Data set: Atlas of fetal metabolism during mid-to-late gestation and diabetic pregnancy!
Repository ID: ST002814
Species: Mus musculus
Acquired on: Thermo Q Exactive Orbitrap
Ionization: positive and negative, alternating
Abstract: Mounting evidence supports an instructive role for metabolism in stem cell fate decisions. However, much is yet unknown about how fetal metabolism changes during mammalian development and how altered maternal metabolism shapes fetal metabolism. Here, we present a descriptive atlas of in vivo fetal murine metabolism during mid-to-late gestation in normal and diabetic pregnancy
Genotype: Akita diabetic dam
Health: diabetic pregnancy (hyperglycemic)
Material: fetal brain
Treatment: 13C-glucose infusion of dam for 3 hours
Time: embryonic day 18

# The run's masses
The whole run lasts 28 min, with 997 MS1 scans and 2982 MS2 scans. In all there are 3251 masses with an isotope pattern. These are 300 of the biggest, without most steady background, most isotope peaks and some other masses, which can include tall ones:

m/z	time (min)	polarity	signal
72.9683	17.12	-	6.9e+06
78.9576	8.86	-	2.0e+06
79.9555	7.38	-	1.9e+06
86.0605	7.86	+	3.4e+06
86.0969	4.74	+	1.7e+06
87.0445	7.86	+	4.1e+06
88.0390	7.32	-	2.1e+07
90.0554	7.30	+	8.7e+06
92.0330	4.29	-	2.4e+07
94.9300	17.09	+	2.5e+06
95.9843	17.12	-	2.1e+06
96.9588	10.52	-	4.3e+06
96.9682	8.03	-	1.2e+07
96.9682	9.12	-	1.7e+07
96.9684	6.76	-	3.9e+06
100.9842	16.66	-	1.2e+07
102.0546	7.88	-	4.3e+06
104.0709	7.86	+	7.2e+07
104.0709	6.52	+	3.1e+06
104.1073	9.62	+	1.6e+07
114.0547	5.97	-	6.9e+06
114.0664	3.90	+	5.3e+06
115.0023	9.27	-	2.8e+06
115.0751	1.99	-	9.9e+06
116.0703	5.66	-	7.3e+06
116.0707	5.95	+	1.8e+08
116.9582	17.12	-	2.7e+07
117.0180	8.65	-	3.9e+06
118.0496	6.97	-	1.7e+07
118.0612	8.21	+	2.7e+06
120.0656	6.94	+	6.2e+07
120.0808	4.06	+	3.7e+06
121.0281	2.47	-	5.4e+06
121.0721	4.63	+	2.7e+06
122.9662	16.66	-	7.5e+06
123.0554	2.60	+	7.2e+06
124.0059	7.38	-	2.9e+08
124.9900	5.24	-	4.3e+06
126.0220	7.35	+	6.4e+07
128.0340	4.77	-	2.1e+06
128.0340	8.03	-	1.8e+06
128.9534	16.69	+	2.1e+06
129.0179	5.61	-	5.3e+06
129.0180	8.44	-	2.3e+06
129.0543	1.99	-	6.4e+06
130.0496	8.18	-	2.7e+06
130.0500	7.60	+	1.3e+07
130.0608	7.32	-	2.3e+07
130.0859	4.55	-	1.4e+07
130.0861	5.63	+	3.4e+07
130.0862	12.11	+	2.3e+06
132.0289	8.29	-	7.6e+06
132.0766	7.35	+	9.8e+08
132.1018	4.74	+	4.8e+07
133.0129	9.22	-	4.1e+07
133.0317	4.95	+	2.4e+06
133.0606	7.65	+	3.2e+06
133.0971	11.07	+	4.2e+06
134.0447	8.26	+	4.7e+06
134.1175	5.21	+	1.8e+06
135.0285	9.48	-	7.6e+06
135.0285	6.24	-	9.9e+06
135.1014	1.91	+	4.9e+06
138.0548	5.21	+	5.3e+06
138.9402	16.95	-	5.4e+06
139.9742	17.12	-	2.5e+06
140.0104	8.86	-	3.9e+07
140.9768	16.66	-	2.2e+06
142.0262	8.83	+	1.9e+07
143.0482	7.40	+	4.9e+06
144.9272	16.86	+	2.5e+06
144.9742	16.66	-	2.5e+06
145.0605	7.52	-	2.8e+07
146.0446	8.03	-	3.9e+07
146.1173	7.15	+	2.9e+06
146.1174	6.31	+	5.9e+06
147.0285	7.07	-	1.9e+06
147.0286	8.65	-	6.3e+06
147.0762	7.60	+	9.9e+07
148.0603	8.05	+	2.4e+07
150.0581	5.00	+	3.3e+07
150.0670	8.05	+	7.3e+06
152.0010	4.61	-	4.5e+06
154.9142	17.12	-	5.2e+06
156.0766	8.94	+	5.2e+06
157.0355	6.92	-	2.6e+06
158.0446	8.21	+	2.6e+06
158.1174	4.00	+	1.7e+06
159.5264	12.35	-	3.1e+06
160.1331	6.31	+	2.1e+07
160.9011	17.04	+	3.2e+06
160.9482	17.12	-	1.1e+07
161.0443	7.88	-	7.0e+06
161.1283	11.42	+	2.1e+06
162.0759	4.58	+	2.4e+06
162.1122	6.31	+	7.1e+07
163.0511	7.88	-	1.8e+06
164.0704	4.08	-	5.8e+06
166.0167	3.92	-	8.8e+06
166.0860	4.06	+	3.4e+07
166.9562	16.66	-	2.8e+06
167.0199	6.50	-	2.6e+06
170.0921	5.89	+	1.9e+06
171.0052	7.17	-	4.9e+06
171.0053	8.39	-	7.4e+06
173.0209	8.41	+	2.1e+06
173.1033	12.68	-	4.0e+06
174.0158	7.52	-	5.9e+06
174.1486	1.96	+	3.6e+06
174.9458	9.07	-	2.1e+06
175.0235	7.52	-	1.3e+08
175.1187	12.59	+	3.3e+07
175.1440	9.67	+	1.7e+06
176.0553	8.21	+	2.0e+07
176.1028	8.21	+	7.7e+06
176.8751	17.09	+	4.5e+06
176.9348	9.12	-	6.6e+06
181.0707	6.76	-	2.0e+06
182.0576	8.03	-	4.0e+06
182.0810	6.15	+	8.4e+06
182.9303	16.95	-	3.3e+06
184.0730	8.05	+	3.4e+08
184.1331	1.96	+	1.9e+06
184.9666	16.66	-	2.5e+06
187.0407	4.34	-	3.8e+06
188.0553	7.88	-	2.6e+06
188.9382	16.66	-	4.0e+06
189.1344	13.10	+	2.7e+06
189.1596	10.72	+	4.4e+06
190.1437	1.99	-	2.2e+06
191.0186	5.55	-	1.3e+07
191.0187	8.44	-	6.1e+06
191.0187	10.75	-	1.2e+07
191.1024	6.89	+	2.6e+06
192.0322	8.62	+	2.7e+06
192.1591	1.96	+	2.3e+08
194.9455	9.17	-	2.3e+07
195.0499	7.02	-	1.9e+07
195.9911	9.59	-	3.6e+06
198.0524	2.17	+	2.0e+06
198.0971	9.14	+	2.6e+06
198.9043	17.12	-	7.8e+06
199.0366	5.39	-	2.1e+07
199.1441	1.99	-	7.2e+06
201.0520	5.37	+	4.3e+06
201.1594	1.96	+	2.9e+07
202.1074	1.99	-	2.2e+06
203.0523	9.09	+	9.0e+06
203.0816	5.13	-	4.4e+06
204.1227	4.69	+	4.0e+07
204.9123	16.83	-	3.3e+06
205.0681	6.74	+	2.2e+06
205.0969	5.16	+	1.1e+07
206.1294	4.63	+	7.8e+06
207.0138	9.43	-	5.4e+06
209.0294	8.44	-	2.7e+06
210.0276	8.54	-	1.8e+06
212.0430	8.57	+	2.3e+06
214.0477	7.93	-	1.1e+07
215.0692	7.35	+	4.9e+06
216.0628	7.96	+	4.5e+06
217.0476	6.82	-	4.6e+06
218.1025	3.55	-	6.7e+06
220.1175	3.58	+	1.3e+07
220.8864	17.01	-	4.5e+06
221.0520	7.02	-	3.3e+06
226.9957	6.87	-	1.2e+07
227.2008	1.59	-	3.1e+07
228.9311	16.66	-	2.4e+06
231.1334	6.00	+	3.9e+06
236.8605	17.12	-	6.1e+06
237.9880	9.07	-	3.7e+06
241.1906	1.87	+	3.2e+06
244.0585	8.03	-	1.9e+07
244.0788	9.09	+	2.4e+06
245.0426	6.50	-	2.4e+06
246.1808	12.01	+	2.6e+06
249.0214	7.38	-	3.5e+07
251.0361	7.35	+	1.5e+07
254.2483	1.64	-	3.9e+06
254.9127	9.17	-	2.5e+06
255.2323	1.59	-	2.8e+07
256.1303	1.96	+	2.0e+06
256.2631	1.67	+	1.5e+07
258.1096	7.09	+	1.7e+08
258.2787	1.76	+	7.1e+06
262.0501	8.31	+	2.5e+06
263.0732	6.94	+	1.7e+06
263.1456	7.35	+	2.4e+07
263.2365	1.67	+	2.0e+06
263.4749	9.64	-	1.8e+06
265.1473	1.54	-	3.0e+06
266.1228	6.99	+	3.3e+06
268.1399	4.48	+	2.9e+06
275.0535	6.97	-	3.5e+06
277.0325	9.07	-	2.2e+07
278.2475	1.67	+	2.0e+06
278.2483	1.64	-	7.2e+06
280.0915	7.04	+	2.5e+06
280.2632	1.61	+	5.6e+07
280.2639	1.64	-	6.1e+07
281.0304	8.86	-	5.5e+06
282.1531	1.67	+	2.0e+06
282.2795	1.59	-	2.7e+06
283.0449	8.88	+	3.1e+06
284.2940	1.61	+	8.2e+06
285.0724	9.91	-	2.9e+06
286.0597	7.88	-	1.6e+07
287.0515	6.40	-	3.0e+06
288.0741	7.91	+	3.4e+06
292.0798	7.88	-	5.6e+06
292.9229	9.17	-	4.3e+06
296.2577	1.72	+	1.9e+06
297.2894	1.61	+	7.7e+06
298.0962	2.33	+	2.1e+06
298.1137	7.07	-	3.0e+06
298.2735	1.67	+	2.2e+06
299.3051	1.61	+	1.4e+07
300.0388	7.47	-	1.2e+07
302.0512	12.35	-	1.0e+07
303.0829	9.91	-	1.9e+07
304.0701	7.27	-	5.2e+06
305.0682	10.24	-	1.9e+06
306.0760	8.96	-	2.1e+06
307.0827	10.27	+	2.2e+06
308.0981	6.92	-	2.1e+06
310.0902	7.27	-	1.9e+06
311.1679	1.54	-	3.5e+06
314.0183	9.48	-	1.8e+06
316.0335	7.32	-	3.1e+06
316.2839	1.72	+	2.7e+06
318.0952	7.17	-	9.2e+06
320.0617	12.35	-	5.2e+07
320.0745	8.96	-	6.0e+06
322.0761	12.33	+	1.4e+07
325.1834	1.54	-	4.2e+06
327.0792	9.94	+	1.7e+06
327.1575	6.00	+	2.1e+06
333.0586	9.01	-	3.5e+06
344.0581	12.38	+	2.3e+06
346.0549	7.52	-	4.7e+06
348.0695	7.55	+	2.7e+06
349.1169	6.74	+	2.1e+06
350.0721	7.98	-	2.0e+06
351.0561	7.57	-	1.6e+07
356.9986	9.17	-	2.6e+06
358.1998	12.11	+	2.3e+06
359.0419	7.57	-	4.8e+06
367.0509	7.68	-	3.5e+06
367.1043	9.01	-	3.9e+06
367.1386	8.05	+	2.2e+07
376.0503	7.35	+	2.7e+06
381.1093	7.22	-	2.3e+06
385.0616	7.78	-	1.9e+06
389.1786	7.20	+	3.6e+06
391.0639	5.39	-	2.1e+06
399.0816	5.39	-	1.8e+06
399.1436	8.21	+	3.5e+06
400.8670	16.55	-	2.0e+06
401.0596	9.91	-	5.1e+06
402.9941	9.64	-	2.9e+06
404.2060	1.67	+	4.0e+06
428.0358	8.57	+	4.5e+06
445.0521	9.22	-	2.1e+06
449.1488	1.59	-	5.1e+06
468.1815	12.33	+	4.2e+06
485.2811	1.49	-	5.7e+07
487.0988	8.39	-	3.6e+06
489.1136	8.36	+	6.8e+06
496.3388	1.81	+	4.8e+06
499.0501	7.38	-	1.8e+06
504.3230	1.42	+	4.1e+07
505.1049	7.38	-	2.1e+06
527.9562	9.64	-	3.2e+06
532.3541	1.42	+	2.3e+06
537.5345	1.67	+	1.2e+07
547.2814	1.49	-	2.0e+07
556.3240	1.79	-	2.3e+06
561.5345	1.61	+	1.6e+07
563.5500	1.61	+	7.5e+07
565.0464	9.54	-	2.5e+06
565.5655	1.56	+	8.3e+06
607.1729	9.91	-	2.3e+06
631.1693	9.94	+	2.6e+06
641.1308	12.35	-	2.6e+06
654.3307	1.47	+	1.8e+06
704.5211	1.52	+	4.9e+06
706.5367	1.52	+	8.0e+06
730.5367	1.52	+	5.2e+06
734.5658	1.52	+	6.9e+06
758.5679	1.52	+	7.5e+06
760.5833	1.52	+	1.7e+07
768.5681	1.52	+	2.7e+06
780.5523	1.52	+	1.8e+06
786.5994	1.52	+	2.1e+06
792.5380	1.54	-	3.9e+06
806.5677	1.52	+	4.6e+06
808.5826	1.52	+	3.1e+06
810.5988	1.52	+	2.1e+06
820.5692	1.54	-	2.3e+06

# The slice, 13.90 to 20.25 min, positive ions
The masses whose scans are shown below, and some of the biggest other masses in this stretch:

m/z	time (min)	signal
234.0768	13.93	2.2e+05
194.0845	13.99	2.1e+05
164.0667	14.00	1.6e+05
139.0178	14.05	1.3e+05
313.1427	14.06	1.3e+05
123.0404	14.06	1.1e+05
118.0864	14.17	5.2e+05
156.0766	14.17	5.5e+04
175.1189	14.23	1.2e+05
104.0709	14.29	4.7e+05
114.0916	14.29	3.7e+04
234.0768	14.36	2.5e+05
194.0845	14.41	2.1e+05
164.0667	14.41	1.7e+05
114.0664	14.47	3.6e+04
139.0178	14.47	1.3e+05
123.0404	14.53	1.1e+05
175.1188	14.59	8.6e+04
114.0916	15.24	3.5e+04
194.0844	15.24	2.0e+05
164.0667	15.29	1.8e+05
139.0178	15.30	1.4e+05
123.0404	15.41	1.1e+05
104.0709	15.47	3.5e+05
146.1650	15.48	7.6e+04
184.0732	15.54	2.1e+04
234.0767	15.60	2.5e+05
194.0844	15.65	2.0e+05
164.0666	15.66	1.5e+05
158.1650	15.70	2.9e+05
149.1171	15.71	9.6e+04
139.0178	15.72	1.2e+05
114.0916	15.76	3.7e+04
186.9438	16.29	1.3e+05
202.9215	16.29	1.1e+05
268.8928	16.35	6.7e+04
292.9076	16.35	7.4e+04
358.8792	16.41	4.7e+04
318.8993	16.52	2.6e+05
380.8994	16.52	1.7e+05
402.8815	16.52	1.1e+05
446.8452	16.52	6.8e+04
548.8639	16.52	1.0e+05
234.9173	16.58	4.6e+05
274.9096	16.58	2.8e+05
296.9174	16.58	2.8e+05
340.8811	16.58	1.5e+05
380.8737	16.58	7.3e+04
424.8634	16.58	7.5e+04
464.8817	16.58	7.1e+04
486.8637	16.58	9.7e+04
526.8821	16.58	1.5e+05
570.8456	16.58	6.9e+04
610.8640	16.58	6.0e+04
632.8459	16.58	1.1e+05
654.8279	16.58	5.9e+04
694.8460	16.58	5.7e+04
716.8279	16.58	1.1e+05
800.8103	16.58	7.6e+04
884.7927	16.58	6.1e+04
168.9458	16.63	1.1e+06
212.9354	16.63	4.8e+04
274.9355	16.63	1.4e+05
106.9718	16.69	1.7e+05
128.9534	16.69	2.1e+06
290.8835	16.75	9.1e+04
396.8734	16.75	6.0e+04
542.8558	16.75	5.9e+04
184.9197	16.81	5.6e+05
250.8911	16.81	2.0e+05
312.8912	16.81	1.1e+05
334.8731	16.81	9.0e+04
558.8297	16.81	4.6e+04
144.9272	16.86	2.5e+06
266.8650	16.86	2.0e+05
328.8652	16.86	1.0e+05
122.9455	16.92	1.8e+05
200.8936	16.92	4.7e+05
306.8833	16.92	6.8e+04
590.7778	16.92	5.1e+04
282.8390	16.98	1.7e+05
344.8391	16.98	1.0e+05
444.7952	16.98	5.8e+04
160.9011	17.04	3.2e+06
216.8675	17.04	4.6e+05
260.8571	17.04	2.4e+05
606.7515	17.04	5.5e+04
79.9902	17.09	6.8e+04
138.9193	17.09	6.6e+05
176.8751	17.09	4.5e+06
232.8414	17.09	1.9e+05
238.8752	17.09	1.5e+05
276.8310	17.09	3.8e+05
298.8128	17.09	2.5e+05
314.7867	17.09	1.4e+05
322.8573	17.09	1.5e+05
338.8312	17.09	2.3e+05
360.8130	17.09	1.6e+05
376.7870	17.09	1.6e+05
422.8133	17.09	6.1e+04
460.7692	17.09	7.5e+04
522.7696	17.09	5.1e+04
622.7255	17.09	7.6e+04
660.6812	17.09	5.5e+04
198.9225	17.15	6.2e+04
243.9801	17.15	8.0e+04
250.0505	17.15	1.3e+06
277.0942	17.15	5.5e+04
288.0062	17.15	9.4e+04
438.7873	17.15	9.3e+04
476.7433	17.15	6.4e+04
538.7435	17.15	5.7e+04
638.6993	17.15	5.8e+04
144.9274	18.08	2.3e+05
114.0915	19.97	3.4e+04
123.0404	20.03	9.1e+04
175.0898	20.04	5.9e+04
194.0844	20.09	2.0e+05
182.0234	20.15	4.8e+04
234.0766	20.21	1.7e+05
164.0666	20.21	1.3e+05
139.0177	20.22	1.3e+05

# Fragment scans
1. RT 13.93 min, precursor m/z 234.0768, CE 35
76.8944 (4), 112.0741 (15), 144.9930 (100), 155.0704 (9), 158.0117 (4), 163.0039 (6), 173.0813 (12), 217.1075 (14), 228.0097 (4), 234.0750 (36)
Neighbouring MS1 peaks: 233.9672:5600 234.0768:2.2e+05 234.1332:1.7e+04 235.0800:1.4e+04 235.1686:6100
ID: [M+Na]+ of C7H17NO4S; best candidate, uncertain: C[N+](C)(CCO)CCCS(=O)(=O)[O-]. Class: Organic sulfonic acids and derivatives.
Ranked candidates for C7H17NO4S [M+Na]+: 0.59 C[N+](C)(CCO)CCCS(=O)(=O)[O-] | 0.41 none of these
Fragment ions: 112.0741: C4H11NNaO+ | 144.9930: C3H6NaO3S+ | 163.0039: C3H8NaO4S+ | 234.0750: precursor

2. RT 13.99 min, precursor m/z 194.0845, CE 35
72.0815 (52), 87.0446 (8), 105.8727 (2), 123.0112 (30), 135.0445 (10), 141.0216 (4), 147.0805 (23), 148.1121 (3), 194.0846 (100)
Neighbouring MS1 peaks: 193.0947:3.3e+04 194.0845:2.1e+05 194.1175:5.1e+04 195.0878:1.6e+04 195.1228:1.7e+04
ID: Likely formula C7H17NO4S ([M+H-H2O]+, ion C7H16NO3S+). A better scan would help confirm this.
Ranked candidates for C7H17NO4S [M+H-H2O]+: 0.32 3-[2-hydroxypropyl(methyl)amino]propane-1-sulfonic acid, CC(O)CN(C)CCCS(=O)(=O)O | 0.68 none of these
Fragment ions: 72.0815: C4H10N+ | 87.0446: C4H7O2+ | 123.0112: C3H7O3S+ | 194.0846: precursor

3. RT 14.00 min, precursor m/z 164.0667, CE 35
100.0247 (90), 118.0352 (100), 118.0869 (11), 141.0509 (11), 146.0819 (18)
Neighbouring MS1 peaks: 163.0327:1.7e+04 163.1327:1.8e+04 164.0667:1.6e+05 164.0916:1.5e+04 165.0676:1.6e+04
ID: Likely magnesium adduct ion: MgC6H10N3O+.

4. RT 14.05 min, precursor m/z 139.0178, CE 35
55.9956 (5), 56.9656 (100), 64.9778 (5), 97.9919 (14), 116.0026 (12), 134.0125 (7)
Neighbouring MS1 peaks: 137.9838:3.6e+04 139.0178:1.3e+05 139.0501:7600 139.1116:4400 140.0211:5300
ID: Likely calcium adduct ion: CaC4H7N2O+. A better scan would help confirm this.

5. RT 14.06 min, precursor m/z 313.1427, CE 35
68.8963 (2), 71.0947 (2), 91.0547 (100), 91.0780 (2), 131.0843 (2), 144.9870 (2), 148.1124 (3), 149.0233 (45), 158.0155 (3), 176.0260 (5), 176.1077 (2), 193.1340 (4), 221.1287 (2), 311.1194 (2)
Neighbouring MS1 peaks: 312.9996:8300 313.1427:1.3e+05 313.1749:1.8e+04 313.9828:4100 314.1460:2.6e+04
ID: Likely Benzyl butyl phthalate, CCCCOC(=O)c1ccccc1C(=O)OCc1ccccc1 or a close isomer (C19H20O4, [M+H]+). Class: Benzene and substituted derivatives.
Fragment ions: 91.0547: C7H7+ | 149.0233: C8H5O3+

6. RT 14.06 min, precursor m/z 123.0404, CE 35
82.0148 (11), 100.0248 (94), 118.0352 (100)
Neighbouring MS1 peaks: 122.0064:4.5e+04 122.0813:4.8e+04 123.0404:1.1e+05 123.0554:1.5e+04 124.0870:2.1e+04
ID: Likely magnesium adduct ion: MgC4H7N2O+.

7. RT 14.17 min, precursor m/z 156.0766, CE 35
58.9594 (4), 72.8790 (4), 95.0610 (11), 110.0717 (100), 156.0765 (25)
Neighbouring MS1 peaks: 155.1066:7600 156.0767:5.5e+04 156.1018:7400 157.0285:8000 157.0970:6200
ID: Likely formula C6H9N3O2 ([M+H]+, ion C6H10N3O2+).
Fragment ions: 95.0610: C5H7N2+ | 110.0717: C5H8N3+ | 156.0765: precursor

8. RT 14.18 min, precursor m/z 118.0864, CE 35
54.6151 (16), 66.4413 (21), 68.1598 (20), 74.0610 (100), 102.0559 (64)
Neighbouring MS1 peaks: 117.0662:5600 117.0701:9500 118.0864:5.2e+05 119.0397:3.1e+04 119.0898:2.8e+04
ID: The ion is C5H12NO2+. A better scan would help confirm this.
Fragment ions: 74.0610: C3H8NO+ | 102.0559: C4H8NO2+

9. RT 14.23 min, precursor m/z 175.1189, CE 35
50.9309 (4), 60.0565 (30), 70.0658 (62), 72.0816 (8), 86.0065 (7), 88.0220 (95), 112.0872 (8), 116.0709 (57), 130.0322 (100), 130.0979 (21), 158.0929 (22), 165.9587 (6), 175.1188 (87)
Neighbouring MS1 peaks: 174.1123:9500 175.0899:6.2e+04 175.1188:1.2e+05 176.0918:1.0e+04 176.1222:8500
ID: [M+H]+ of C6H14N4O2, probably Arginine, NC(N)=NCCCC(N)C(=O)O.

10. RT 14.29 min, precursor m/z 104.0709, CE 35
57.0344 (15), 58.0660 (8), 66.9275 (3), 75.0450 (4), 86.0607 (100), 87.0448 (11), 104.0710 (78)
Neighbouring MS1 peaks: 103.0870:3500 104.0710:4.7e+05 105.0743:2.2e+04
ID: [M+H]+ of C4H9NO2; best candidate, uncertain: 3-aminoisobutanoic acid, CC(CN)C(=O)O.
Ranked candidates for C4H9NO2 [M+H]+: 0.62 3-aminoisobutanoic acid, CC(CN)C(=O)O | 0.38 none of these
Fragment ions: 57.0344: C3H5O+ | 58.0660: C3H8N+ | 75.0450: C3H7O2+ | 86.0607: C4H8NO+ | 87.0448: C4H7O2+ | 104.0710: precursor

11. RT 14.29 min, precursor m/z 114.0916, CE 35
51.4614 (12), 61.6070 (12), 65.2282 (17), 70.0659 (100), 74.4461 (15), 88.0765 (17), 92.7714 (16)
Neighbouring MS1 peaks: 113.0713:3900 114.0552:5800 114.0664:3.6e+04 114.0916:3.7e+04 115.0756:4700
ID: Likely formula C6H11NO ([M+H]+, ion C6H12NO+). The spectrum may be mixed.
Ranked candidates for C6H13NO2 [M+H-H2O]+: 0.16 4-(2-Hydroxyethyl)morpholine, OCCN1CCOCC1 | 0.84 none of these
Fragment ions: 70.0659: C4H8N+ | 88.0765: C4H10NO+

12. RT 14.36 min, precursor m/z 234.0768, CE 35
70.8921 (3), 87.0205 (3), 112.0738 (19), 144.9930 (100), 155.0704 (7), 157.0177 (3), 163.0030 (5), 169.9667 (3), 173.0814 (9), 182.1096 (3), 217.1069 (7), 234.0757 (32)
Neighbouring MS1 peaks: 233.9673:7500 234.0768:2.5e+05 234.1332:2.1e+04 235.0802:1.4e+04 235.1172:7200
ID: [M+Na]+ of C7H17NO4S; best candidate, uncertain: C[N+](C)(CCO)CCCS(=O)(=O)[O-]. Class: Organic sulfonic acids and derivatives.
Ranked candidates for C7H17NO4S [M+Na]+: 0.58 C[N+](C)(CCO)CCCS(=O)(=O)[O-] | 0.42 none of these
Fragment ions: 112.0738: C4H11NNaO+ | 144.9930: C3H6NaO3S+ | 163.0030: C3H8NaO4S+ | 234.0757: precursor

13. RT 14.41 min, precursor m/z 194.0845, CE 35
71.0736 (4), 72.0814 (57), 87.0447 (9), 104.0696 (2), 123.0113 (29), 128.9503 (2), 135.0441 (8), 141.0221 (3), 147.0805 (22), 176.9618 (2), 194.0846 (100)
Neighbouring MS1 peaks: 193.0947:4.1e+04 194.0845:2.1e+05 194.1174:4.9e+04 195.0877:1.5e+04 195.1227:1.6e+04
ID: Tentative composition C7H16NO3S+.
Fragment ions: 72.0814: C4H10N+ | 87.0447: C4H7O2+ | 123.0113: C3H7O3S+ | 194.0846: precursor

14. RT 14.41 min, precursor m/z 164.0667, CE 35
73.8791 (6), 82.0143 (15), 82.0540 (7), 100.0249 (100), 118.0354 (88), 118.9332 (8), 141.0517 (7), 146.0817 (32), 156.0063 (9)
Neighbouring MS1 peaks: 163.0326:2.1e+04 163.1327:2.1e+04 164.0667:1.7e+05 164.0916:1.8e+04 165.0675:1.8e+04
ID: Likely magnesium adduct ion: MgC6H10N3O+.

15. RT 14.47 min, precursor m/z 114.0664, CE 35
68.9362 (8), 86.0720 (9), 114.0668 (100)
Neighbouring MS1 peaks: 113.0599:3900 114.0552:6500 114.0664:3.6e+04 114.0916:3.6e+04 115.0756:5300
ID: Likely formula C4H7N3O ([M+H]+, ion C4H8N3O+). A better scan would help confirm this. The spectrum may be mixed.
Ranked candidates: 0.30 Creatinine, CN1CC(=O)NC1=N as [M+H]+ | 0.04 Creatine, CN(CC(=O)O)C(=N)N as [M+H-H2O]+ | 0.66 none of these
Fragment ions: 86.0720: C3H8N3+ | 114.0668: precursor

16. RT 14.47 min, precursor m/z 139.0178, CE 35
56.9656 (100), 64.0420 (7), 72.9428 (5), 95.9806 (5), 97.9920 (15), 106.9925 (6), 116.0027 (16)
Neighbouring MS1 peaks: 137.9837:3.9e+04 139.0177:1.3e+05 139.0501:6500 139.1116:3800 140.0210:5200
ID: Likely calcium adduct ion: CaC4H7N2O+. A better scan would help confirm this.

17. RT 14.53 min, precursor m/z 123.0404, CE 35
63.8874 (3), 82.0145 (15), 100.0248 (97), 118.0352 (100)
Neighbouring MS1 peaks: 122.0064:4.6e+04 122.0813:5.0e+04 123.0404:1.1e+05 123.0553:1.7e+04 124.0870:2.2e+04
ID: Likely magnesium adduct ion: MgC4H7N2O+.

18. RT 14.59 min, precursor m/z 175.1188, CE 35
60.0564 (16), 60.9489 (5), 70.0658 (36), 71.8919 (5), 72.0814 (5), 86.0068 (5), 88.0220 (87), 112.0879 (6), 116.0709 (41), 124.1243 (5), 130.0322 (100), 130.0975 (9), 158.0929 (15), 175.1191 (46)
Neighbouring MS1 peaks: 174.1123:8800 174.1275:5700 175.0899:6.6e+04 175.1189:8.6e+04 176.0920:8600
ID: [M+H]+ of C6H14N4O2, probably Arginine, NC(N)=NCCCC(N)C(=O)O. Much of the strong signal is not assigned to this ion.

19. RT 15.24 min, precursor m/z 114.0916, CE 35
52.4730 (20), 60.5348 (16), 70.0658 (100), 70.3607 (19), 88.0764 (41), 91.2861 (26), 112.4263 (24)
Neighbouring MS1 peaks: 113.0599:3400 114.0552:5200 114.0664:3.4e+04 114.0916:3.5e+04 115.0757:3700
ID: Likely formula C6H11NO ([M+H]+, ion C6H12NO+). The spectrum may be mixed.
Ranked candidates for C6H13NO2 [M+H-H2O]+: 0.16 4-(2-Hydroxyethyl)morpholine, OCCN1CCOCC1 | 0.84 none of these
Fragment ions: 70.0658: C4H8N+ | 88.0764: C4H10NO+

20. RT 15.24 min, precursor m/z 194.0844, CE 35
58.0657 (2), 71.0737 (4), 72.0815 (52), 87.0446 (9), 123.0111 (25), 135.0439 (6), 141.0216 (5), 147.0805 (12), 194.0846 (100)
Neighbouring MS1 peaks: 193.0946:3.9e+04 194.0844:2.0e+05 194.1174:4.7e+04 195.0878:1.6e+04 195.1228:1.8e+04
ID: Tentative composition C7H16NO3S+.
Fragment ions: 72.0815: C4H10N+ | 87.0446: C4H7O2+ | 123.0111: C3H7O3S+ | 194.0846: precursor

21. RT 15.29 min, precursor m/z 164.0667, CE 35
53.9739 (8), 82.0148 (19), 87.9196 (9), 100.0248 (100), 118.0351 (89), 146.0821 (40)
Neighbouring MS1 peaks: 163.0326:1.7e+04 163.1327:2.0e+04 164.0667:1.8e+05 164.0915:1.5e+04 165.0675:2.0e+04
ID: Likely magnesium adduct ion: MgC6H10N3O+.

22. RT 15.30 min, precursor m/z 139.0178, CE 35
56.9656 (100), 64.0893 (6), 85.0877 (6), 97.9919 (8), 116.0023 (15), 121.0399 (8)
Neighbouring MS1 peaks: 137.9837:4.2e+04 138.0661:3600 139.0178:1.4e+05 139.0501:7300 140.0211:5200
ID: Likely calcium adduct ion: CaC4H7N2O+.

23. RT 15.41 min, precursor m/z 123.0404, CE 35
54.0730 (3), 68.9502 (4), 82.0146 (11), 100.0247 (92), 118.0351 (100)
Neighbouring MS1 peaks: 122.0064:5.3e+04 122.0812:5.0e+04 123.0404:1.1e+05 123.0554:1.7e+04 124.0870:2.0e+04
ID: Likely magnesium adduct ion: MgC4H7N2O+.

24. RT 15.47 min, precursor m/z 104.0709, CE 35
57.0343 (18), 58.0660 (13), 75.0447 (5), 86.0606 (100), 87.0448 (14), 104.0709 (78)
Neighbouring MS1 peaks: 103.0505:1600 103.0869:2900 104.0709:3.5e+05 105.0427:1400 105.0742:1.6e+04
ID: [M+H]+ of C4H9NO2; best candidate, uncertain: 3-aminoisobutanoic acid, CC(CN)C(=O)O.
Ranked candidates for C4H9NO2 [M+H]+: 0.62 3-aminoisobutanoic acid, CC(CN)C(=O)O | 0.38 none of these
Fragment ions: 57.0343: C3H5O+ | 58.0660: C3H8N+ | 75.0447: C3H7O2+ | 86.0606: C4H8NO+ | 87.0448: C4H7O2+ | 104.0709: precursor

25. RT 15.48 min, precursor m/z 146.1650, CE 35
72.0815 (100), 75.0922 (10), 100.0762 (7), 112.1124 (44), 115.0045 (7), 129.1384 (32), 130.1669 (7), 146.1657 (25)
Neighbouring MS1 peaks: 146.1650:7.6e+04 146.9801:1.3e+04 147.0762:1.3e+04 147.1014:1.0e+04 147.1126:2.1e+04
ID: [M+H]+ of C7H19N3; best candidate, uncertain: spermidine, NCCCCNCCCN. Class: Organonitrogen compounds.
Ranked candidates for C7H19N3 [M+H]+: 0.60 spermidine, NCCCCNCCCN | 0.40 none of these
Fragment ions: 72.0815: C4H10N+ | 75.0922: C3H11N2+ | 129.1384: C7H17N2+ | 146.1657: precursor

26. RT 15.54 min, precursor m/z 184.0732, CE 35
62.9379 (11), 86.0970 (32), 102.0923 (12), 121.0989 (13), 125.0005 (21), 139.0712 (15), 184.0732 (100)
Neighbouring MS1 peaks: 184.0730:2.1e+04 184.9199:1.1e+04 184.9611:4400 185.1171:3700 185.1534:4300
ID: Tentative composition C5H15NO4P+.
Fragment ions: 86.0970: C5H12N+ | 102.0923: C5H12NO+ | 125.0005: C2H6O4P+ | 184.0732: precursor

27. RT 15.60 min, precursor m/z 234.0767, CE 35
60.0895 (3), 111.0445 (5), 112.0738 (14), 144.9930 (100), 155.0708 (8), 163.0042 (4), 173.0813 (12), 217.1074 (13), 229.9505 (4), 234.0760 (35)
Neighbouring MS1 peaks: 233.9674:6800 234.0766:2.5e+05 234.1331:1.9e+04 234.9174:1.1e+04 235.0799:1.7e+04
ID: [M+Na]+ of C7H17NO4S; best candidate, uncertain: C[N+](C)(CCO)CCCS(=O)(=O)[O-]. Class: Organic sulfonic acids and derivatives.
Ranked candidates for C7H17NO4S [M+Na]+: 0.59 C[N+](C)(CCO)CCCS(=O)(=O)[O-] | 0.41 none of these
Fragment ions: 111.0445: C6H7O2+ | 112.0738: C4H11NNaO+ | 144.9930: C3H6NaO3S+ | 163.0042: C3H8NaO4S+ | 234.0760: precursor

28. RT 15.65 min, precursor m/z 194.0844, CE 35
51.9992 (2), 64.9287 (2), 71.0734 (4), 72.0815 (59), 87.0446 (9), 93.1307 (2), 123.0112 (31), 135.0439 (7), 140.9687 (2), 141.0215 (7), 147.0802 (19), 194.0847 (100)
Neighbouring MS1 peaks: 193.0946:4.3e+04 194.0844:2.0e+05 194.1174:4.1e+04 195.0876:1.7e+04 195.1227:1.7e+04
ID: Tentative composition C7H16NO3S+.
Fragment ions: 72.0815: C4H10N+ | 87.0446: C4H7O2+ | 123.0112: C3H7O3S+ | 194.0847: precursor

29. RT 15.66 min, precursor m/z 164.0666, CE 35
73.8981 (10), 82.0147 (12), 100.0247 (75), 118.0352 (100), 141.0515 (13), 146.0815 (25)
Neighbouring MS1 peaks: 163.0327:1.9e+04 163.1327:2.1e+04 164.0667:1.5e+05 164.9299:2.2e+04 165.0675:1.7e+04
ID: Likely magnesium adduct ion: MgC6H10N3O+.

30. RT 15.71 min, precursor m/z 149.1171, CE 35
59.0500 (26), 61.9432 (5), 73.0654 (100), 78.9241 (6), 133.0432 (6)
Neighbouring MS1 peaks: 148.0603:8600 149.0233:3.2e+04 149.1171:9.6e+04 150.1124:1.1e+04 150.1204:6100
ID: Likely formula C7H16O3 ([M+H]+, ion C7H17O3+). Class: Organooxygen compounds.
Ranked candidates for C7H16O3 [M+H]+: 0.10 1-(1-methoxypropan-2-yloxy)propan-2-ol, COCC(C)OCC(C)O | 0.90 none of these
Fragment ions: 59.0500: C3H7O+ | 73.0654: C4H9O+

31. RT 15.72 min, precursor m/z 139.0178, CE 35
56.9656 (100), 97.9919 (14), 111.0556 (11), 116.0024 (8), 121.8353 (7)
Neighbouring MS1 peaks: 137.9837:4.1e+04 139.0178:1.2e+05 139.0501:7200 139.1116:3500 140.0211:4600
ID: Likely calcium adduct ion: CaC4H7N2O+. A better scan would help confirm this.

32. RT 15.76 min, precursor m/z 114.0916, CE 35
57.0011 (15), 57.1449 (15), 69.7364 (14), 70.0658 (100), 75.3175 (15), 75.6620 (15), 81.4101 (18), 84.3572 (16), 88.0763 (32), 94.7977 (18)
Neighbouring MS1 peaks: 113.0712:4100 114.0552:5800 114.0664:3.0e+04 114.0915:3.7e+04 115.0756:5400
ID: Tentative composition C6H12NO+.
Ranked candidates for C6H11NO [M+H]+: 0.26 2,4,5-trimethyl-2,5-dihydro-1,3-oxazole, CC1=NC(C)OC1C | 0.74 none of these
Fragment ions: 70.0658: C4H8N+ | 88.0763: C4H10NO+

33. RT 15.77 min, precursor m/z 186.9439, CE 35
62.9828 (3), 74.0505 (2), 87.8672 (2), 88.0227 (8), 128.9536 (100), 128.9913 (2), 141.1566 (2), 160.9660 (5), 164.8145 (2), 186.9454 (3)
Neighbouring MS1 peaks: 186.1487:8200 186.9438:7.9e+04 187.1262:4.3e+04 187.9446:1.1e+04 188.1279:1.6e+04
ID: Reads as inorganic or metal-containing ion.

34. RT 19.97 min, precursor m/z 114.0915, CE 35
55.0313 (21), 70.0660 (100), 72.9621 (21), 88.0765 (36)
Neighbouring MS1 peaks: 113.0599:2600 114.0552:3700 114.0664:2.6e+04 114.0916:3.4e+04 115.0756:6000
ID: Likely formula C6H11NO ([M+H]+, ion C6H12NO+).
Ranked candidates for C6H13NO2 [M+H-H2O]+: 0.10 4-(2-Hydroxyethyl)morpholine, OCCN1CCOCC1 | 0.90 none of these
Fragment ions: 70.0660: C4H8N+ | 88.0765: C4H10NO+

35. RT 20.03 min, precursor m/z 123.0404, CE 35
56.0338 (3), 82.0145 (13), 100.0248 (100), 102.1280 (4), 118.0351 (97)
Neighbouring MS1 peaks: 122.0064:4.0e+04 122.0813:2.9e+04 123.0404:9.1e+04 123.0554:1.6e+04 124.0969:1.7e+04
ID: Likely magnesium adduct ion: MgC4H7N2O+.

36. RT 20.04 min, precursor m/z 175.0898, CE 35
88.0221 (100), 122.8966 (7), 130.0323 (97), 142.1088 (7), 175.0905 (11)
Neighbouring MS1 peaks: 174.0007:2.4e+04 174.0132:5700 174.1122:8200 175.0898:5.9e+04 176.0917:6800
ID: [M+H]+ of C7H14N2OS; best candidate, uncertain: N,N-dimethylmorpholine-4-carbothioamide, CN(C)C(=S)N1CCOCC1. A better scan would help confirm this.
Ranked candidates for C7H14N2OS [M+H]+: 0.55 N,N-dimethylmorpholine-4-carbothioamide, CN(C)C(=S)N1CCOCC1 | 0.45 none of these
Fragment ions: 88.0221: C3H6NS+ | 130.0323: C5H8NOS+ | 175.0905: precursor

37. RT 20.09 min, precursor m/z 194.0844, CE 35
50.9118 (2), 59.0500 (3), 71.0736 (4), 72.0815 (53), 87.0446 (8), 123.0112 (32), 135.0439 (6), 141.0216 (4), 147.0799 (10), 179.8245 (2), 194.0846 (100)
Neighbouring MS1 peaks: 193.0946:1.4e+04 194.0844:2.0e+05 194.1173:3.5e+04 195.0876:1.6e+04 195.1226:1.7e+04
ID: Tentative composition C7H16NO3S+.
Fragment ions: 59.0500: C3H7O+ | 72.0815: C4H10N+ | 87.0446: C4H7O2+ | 123.0112: C3H7O3S+ | 194.0846: precursor

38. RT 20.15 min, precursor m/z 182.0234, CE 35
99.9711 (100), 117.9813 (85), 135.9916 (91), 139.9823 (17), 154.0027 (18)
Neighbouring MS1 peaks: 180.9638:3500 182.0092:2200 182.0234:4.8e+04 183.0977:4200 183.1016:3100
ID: Reads as inorganic or metal-containing ion.

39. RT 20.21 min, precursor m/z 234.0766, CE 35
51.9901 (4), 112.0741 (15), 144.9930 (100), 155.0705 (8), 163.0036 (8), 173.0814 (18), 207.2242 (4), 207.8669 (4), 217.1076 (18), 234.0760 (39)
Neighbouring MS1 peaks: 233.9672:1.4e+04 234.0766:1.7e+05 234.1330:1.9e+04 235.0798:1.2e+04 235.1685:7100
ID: [M+Na]+ of C7H17NO4S; best candidate, uncertain: C[N+](C)(CCO)CCCS(=O)(=O)[O-]. Class: Organic sulfonic acids and derivatives.
Ranked candidates for C7H17NO4S [M+Na]+: 0.58 C[N+](C)(CCO)CCCS(=O)(=O)[O-] | 0.42 none of these
Fragment ions: 112.0741: C4H11NNaO+ | 144.9930: C3H6NaO3S+ | 163.0036: C3H8NaO4S+ | 234.0760: precursor

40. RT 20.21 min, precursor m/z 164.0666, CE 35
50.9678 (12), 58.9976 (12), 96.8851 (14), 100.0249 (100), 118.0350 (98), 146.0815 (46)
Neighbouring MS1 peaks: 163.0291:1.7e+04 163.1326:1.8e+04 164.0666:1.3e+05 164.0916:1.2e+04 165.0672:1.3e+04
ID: Likely magnesium adduct ion: MgC6H10N3O+.

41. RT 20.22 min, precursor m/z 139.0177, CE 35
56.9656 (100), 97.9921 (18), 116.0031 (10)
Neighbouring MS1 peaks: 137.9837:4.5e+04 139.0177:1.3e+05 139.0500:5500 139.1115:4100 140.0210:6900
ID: Likely calcium adduct ion: CaC4H7N2O+. A better scan would help confirm this.

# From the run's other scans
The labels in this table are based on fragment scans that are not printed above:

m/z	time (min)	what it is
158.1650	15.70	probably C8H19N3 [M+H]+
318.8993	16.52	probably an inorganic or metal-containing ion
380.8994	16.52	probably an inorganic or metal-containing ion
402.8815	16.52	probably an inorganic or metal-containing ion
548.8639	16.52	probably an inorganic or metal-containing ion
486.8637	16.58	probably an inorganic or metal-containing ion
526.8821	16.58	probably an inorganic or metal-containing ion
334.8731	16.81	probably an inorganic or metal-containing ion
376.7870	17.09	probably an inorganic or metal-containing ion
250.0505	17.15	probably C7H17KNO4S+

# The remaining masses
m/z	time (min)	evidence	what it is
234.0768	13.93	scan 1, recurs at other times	tentatively C[N+](C)(CCO)CCCS(=O)(=O)[O-], C7H17NO4S [M+Na]+, usually a lab contaminant (perhaps background, or a peak's tail)
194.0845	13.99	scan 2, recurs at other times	probably C7H17NO4S [M+H-H2O]+ (perhaps background, or a peak's tail)
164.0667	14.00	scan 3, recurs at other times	probably a magnesium adduct ion (perhaps background, or a peak's tail)
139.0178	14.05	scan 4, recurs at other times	probably a calcium adduct ion (perhaps background, or a peak's tail)
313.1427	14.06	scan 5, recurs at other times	likely Benzyl butyl phthalate or an isomer, C19H20O4 [M+H]+, usually a lab contaminant (perhaps background, or a peak's tail)
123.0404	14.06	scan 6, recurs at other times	probably a magnesium adduct ion (perhaps background, or a peak's tail)
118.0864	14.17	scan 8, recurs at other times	probably C5H12NO2+ (perhaps background, or a peak's tail)
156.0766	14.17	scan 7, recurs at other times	probably C6H9N3O2 [M+H]+ (perhaps background, or a peak's tail)
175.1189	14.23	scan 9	likely Arginine, C6H14N4O2 [M+H]+
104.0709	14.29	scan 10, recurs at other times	tentatively 3-aminoisobutanoic acid, C4H9NO2 [M+H]+ (perhaps background, or a peak's tail)
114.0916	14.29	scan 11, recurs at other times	probably C6H11NO [M+H]+ (the spectrum may be mixed) (perhaps background, or a peak's tail)
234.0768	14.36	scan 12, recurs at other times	tentatively C[N+](C)(CCO)CCCS(=O)(=O)[O-], C7H17NO4S [M+Na]+, usually a lab contaminant (perhaps background, or a peak's tail)
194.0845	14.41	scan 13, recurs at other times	tentatively C7H16NO3S+ (perhaps background, or a peak's tail)
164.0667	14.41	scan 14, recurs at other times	probably a magnesium adduct ion (perhaps background, or a peak's tail)
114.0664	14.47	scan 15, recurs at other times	probably C4H7N3O [M+H]+ (the spectrum may be mixed) (perhaps background, or a peak's tail)
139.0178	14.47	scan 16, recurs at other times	probably a calcium adduct ion (perhaps background, or a peak's tail)
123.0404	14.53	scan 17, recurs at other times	probably a magnesium adduct ion (perhaps background, or a peak's tail)
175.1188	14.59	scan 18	likely Arginine, C6H14N4O2 [M+H]+ (the spectrum may be mixed)
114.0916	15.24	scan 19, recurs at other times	probably C6H11NO [M+H]+ (the spectrum may be mixed) (perhaps background, or a peak's tail)
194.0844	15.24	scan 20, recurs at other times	tentatively C7H16NO3S+ (perhaps background, or a peak's tail)
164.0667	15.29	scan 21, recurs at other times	probably a magnesium adduct ion (perhaps background, or a peak's tail)
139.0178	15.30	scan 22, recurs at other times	probably a calcium adduct ion (perhaps background, or a peak's tail)
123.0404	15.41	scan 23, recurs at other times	probably a magnesium adduct ion (perhaps background, or a peak's tail)
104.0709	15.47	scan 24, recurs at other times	tentatively 3-aminoisobutanoic acid, C4H9NO2 [M+H]+ (perhaps background, or a peak's tail)
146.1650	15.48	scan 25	tentatively spermidine, C7H19N3 [M+H]+
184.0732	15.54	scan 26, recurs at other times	tentatively C5H15NO4P+ (perhaps background, or a peak's tail)
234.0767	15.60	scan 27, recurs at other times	tentatively C[N+](C)(CCO)CCCS(=O)(=O)[O-], C7H17NO4S [M+Na]+, usually a lab contaminant (perhaps background, or a peak's tail)
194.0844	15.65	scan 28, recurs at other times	tentatively C7H16NO3S+ (perhaps background, or a peak's tail)
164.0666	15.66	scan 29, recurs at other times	probably a magnesium adduct ion (perhaps background, or a peak's tail)
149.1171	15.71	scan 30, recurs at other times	probably C7H16O3 [M+H]+ (perhaps background, or a peak's tail)
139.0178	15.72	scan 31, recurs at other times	probably a calcium adduct ion (perhaps background, or a peak's tail)
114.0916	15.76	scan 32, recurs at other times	tentatively C6H12NO+ (perhaps background, or a peak's tail)
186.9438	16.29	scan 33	probably an inorganic or metal-containing ion
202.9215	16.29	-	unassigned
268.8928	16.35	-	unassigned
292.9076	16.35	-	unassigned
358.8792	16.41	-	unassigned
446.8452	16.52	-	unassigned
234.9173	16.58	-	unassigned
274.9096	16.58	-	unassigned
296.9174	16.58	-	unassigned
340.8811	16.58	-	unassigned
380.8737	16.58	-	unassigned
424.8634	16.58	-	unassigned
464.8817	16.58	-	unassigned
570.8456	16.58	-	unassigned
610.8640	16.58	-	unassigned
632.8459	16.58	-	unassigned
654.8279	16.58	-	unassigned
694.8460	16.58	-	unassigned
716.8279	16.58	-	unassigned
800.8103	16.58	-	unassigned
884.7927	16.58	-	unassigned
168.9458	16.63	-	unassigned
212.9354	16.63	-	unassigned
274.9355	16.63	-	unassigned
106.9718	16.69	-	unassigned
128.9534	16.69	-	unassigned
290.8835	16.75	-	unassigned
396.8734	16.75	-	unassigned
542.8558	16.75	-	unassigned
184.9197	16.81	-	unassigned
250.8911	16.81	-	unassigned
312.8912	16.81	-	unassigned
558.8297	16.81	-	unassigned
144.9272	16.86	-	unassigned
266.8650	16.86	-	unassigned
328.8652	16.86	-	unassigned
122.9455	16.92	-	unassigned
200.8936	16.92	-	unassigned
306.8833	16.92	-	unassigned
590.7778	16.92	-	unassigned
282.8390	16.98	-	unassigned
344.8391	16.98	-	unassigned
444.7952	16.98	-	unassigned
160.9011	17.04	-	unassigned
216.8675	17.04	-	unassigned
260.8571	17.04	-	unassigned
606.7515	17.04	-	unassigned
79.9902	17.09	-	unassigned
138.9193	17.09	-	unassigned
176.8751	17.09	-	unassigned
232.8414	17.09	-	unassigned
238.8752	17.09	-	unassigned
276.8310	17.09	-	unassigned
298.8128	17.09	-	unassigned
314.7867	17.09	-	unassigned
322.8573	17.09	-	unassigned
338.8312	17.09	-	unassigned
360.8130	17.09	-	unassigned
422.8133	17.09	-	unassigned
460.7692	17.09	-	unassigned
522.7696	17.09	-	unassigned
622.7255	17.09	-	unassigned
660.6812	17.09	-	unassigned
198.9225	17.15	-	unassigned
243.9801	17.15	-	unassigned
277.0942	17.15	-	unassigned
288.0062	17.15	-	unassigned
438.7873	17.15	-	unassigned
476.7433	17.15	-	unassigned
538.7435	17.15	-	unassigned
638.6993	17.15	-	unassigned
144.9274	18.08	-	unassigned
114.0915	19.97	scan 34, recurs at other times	probably C6H11NO [M+H]+ (perhaps background, or a peak's tail)
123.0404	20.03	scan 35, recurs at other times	probably a magnesium adduct ion (perhaps background, or a peak's tail)
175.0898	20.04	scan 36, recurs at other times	tentatively N,N-dimethylmorpholine-4-carbothioamide, C7H14N2OS [M+H]+ (perhaps background, or a peak's tail)
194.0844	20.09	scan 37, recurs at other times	tentatively C7H16NO3S+ (perhaps background, or a peak's tail)
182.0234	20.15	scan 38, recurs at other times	probably an inorganic or metal-containing ion (perhaps background, or a peak's tail)
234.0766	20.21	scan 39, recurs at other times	tentatively C[N+](C)(CCO)CCCS(=O)(=O)[O-], C7H17NO4S [M+Na]+, usually a lab contaminant (perhaps background, or a peak's tail)
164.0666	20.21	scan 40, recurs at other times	probably a magnesium adduct ion (perhaps background, or a peak's tail)
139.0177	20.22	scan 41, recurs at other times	probably a calcium adduct ion (perhaps background, or a peak's tail)